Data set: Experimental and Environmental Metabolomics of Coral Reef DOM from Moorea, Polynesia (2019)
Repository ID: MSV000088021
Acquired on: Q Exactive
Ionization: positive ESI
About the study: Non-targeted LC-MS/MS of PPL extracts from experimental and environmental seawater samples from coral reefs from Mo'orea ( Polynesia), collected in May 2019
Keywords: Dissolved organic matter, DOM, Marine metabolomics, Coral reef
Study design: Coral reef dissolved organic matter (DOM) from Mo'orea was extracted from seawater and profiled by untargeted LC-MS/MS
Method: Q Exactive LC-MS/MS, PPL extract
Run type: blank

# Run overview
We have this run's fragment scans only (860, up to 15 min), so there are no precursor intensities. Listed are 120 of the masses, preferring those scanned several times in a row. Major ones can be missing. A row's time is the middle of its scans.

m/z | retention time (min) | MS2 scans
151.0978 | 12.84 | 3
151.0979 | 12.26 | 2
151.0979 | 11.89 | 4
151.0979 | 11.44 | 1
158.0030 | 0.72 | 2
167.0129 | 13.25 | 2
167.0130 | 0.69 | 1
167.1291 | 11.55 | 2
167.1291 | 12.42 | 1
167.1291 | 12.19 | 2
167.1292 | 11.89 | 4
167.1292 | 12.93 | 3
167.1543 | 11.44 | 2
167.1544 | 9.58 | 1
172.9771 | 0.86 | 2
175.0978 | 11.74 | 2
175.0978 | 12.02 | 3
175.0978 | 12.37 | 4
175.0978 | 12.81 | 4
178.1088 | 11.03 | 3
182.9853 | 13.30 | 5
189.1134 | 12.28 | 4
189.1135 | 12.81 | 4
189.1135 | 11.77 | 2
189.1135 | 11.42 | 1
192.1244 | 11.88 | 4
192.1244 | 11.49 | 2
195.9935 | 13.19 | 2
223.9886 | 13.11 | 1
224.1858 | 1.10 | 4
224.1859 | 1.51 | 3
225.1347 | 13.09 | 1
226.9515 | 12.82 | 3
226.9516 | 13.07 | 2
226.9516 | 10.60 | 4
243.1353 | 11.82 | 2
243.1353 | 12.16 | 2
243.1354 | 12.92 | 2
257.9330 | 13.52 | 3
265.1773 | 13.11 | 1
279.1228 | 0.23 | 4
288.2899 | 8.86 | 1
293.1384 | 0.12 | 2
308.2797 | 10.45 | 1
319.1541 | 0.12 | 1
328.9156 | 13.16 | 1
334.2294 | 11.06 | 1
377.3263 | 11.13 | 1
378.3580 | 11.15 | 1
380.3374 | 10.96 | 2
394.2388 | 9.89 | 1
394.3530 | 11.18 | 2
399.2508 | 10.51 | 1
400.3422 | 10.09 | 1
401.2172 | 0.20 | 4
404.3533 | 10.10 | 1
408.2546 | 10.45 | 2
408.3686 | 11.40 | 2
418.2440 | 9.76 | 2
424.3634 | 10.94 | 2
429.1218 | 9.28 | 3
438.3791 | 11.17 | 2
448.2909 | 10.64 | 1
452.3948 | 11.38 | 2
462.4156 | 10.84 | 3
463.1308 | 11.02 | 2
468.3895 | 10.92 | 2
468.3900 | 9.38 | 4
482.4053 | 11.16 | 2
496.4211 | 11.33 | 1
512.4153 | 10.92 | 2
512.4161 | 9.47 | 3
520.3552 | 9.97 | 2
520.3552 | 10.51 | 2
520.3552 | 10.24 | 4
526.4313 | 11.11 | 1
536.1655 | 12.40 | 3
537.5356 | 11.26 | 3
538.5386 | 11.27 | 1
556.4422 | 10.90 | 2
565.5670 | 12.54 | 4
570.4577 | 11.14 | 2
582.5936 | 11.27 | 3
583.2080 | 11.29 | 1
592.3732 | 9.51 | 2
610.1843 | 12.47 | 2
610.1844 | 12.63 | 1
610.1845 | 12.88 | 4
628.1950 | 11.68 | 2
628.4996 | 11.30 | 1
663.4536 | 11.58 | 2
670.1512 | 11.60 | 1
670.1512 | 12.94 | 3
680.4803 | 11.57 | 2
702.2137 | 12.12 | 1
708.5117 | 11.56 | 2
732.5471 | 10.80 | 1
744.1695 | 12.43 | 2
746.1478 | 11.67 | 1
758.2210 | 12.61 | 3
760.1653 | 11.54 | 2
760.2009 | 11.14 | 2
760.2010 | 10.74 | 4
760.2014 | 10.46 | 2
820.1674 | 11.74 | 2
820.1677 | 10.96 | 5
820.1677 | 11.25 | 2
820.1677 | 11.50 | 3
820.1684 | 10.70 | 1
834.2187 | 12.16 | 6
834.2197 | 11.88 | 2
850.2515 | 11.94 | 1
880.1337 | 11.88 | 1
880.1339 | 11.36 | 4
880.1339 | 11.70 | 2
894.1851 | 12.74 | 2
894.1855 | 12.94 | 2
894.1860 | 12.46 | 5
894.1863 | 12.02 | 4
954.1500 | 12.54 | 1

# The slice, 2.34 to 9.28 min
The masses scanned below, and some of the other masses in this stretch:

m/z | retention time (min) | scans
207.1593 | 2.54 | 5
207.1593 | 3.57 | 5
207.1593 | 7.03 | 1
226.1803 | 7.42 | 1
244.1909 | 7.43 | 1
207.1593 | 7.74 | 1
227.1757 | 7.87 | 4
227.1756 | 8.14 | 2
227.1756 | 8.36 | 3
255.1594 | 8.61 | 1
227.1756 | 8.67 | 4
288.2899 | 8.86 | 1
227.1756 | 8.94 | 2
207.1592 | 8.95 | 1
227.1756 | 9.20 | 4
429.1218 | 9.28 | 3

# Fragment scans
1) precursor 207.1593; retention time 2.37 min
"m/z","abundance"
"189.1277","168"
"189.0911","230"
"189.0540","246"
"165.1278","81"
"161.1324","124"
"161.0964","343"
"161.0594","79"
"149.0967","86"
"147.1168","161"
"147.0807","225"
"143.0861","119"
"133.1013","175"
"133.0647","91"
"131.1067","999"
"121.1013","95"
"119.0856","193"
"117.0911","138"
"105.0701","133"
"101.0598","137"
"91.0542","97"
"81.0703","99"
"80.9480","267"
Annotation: C10H23O4+; most likely C10H22O4 as [M+H]+. No structure assigned.

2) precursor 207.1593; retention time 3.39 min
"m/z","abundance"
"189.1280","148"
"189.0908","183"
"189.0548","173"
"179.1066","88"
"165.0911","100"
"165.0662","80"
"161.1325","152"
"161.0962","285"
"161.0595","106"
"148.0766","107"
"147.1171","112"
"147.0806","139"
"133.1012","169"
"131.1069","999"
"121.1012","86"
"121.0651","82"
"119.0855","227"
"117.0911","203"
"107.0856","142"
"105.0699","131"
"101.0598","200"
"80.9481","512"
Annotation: C10H23O4+; most likely C10H22O4 as [M+H]+. No structure assigned.

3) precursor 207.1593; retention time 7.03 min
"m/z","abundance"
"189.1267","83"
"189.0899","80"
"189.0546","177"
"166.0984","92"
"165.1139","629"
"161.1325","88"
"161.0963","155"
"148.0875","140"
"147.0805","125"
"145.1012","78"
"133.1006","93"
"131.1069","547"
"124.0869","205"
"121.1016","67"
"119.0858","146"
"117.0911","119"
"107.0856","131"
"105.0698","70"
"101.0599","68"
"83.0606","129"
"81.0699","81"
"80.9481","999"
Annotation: Tentative composition C10H23O4+. This scan alone may not settle the call. Much of the strong signal is not assigned to this ion.

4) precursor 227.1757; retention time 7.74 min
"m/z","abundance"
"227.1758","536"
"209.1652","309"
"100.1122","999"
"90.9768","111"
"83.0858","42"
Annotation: The ion is C12H23N2O2+. (p = 1.00).
Peak formulas, by exact mass:
227.1758: C12H23N2O2+ (precursor)
209.1652: C12H21N2O+ loss of H2O
100.1122: C6H14N+ loss of C6H9NO2
83.0858: C6H11+ loss of C6H12N2O2

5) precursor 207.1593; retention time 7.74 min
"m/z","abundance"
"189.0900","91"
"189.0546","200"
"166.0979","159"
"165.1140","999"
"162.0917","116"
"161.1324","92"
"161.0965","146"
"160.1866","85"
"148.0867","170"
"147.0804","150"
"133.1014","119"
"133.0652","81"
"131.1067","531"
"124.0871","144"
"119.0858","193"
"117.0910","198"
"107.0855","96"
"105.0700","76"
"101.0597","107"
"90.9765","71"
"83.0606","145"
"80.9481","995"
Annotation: Tentative composition C10H23O4+. The call may need more than this one scan. Much of the strong signal is not assigned to this ion.

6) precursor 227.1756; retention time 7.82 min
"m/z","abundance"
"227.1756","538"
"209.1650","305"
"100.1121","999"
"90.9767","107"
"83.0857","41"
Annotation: The ion is C12H23N2O2+. (p = 1.00).
Peak formulas, by exact mass:
227.1756: C12H23N2O2+ (precursor)
209.1650: C12H21N2O+ loss of H2O
100.1121: C6H14N+ loss of C6H9NO2
83.0857: C6H11+ loss of C6H12N2O2

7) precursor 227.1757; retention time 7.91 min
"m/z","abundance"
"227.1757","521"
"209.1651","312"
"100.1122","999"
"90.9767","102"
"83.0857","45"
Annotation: The ion is C12H23N2O2+. (p = 1.00).
Peak formulas, by exact mass:
227.1757: C12H23N2O2+ (precursor)
209.1651: C12H21N2O+ loss of H2O
100.1122: C6H14N+ loss of C6H9NO2
83.0857: C6H11+ loss of C6H12N2O2

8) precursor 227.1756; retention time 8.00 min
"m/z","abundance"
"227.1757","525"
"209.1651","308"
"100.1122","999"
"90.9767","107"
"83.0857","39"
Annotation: The ion is C12H23N2O2+. (p = 1.00).
Peak formulas, by exact mass:
227.1757: C12H23N2O2+ (precursor)
209.1651: C12H21N2O+ loss of H2O
100.1122: C6H14N+ loss of C6H9NO2

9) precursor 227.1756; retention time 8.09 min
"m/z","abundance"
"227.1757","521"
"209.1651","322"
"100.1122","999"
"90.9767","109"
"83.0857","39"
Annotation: The ion is C12H23N2O2+. (p = 1.00).
Peak formulas, by exact mass:
227.1757: C12H23N2O2+ (precursor)
209.1651: C12H21N2O+ loss of H2O
100.1122: C6H14N+ loss of C6H9NO2

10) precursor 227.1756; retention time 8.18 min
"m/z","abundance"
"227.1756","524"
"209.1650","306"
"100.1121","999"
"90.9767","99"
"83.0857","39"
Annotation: The ion is C12H23N2O2+. (p = 1.00).
Peak formulas, by exact mass:
227.1756: C12H23N2O2+ (precursor)
209.1650: C12H21N2O+ loss of H2O
100.1121: C6H14N+ loss of C6H9NO2

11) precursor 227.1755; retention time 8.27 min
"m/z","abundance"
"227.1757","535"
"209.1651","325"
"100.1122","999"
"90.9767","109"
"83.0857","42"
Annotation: The ion is C12H23N2O2+. (p = 1.00).
Peak formulas, by exact mass:
227.1757: C12H23N2O2+ (precursor)
209.1651: C12H21N2O+ loss of H2O
100.1122: C6H14N+ loss of C6H9NO2
83.0857: C6H11+ loss of C6H12N2O2

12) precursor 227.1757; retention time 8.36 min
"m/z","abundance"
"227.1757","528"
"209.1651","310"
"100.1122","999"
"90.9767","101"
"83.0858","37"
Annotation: The ion is C12H23N2O2+. (p = 1.00).
Peak formulas, by exact mass:
227.1757: C12H23N2O2+ (precursor)
209.1651: C12H21N2O+ loss of H2O
100.1122: C6H14N+ loss of C6H9NO2

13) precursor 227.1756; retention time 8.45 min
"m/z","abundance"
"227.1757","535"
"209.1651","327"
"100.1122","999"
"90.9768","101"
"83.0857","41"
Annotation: The ion is C12H23N2O2+. (p = 1.00).
Peak formulas, by exact mass:
227.1757: C12H23N2O2+ (precursor)
209.1651: C12H21N2O+ loss of H2O
100.1122: C6H14N+ loss of C6H9NO2
83.0857: C6H11+ loss of C6H12N2O2

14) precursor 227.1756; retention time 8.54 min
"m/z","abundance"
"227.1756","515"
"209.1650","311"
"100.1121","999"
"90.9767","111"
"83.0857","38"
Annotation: The ion is C12H23N2O2+. (p = 1.00).
Peak formulas, by exact mass:
227.1756: C12H23N2O2+ (precursor)
209.1650: C12H21N2O+ loss of H2O
100.1121: C6H14N+ loss of C6H9NO2

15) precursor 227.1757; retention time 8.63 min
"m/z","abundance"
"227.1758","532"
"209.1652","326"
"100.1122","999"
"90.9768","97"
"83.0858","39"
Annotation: The ion is C12H23N2O2+. (p = 1.00).
Peak formulas, by exact mass:
227.1758: C12H23N2O2+ (precursor)
209.1652: C12H21N2O+ loss of H2O
100.1122: C6H14N+ loss of C6H9NO2

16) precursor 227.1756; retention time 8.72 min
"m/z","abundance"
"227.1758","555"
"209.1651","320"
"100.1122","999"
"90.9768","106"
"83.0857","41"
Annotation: The ion is C12H23N2O2+. (p = 1.00).
Peak formulas, by exact mass:
227.1758: C12H23N2O2+ (precursor)
209.1651: C12H21N2O+ loss of H2O
100.1122: C6H14N+ loss of C6H9NO2
83.0857: C6H11+ loss of C6H12N2O2

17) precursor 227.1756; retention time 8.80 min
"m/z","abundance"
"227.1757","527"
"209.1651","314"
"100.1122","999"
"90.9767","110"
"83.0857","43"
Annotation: The ion is C12H23N2O2+. (p = 1.00).
Peak formulas, by exact mass:
227.1757: C12H23N2O2+ (precursor)
209.1651: C12H21N2O+ loss of H2O
100.1122: C6H14N+ loss of C6H9NO2
83.0857: C6H11+ loss of C6H12N2O2

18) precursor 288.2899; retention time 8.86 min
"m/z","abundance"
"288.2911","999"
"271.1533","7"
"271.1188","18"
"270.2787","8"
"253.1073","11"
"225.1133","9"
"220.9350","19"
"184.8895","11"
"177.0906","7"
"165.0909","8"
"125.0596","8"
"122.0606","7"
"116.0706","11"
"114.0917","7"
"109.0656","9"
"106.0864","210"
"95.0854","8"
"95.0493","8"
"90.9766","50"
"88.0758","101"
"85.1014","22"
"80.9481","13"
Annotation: The ion is C17H38NO2+. (p = 1.00).
Peak formulas, by exact mass:
288.2911: C17H38NO2+ (precursor)
270.2787: C17H36NO+ loss of H2O
85.1014: C6H13+

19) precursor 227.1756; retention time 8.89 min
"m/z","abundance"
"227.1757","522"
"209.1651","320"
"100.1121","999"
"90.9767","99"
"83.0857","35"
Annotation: The ion is C12H23N2O2+. (p = 1.00).
Peak formulas, by exact mass:
227.1757: C12H23N2O2+ (precursor)
209.1651: C12H21N2O+ loss of H2O
100.1121: C6H14N+ loss of C6H9NO2

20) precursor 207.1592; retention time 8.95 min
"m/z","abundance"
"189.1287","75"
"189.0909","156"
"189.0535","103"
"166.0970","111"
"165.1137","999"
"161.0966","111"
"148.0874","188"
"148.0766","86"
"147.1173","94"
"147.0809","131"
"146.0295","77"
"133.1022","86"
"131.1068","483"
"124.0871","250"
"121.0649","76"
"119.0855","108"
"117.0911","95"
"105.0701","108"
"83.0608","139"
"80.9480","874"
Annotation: Tentative composition C10H23O4+. May be an in-source fragment.

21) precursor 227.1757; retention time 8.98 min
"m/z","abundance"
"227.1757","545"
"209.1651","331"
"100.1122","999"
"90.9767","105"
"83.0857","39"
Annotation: The ion is C12H23N2O2+. (p = 1.00).
Peak formulas, by exact mass:
227.1757: C12H23N2O2+ (precursor)
209.1651: C12H21N2O+ loss of H2O
100.1122: C6H14N+ loss of C6H9NO2

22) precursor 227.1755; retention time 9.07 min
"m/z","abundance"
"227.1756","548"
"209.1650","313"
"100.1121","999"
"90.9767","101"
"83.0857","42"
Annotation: The ion is C12H23N2O2+. (p = 1.00).
Peak formulas, by exact mass:
227.1756: C12H23N2O2+ (precursor)
209.1650: C12H21N2O+ loss of H2O
100.1121: C6H14N+ loss of C6H9NO2
83.0857: C6H11+ loss of C6H12N2O2

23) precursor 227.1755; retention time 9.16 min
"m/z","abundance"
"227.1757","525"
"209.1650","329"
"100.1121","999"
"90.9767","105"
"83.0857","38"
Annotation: The ion is C12H23N2O2+. (p = 1.00).
Peak formulas, by exact mass:
227.1757: C12H23N2O2+ (precursor)
209.1650: C12H21N2O+ loss of H2O
100.1121: C6H14N+ loss of C6H9NO2

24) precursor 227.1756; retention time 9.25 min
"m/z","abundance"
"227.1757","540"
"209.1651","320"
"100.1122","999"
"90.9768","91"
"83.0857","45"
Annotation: The ion is C12H23N2O2+. (p = 1.00).
Peak formulas, by exact mass:
227.1757: C12H23N2O2+ (precursor)
209.1651: C12H21N2O+ loss of H2O
100.1122: C6H14N+ loss of C6H9NO2
83.0857: C6H11+ loss of C6H12N2O2

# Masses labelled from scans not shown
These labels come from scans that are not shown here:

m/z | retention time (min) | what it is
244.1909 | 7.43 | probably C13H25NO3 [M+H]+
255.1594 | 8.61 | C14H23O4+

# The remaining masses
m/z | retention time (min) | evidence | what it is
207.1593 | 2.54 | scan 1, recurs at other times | probably C10H22O4 [M+H]+ (perhaps background, or a peak's tail)
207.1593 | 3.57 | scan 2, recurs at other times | probably C10H22O4 [M+H]+ (perhaps background, or a peak's tail)
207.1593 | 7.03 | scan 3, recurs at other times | tentatively C10H23O4+ (the spectrum may be mixed) (perhaps background, or a peak's tail)
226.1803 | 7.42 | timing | probably [M+H-H2O]+ of the molecule that gives 244.1909 (C13H25NO3)
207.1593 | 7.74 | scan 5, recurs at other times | tentatively C10H23O4+ (the spectrum may be mixed) (perhaps background, or a peak's tail)
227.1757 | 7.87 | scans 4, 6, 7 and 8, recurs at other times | C12H23N2O2+ (perhaps background, or a peak's tail)
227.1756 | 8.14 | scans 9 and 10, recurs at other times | C12H23N2O2+ (perhaps background, or a peak's tail)
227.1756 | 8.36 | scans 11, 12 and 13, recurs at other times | C12H23N2O2+ (perhaps background, or a peak's tail)
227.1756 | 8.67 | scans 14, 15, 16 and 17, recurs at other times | C12H23N2O2+ (perhaps background, or a peak's tail)
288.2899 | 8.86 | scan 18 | C17H38NO2+
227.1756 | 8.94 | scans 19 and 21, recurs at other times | C12H23N2O2+ (perhaps background, or a peak's tail)
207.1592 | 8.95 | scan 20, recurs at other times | tentatively C10H23O4+ (perhaps background, or a peak's tail)
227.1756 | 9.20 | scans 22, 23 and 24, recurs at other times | C12H23N2O2+ (perhaps background, or a peak's tail)
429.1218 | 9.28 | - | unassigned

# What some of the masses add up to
- At 7.43 min, 2 masses probably come from one molecule, C13H25NO3: 244.1909 [M+H]+ and 226.1803 [M+H-H2O]+.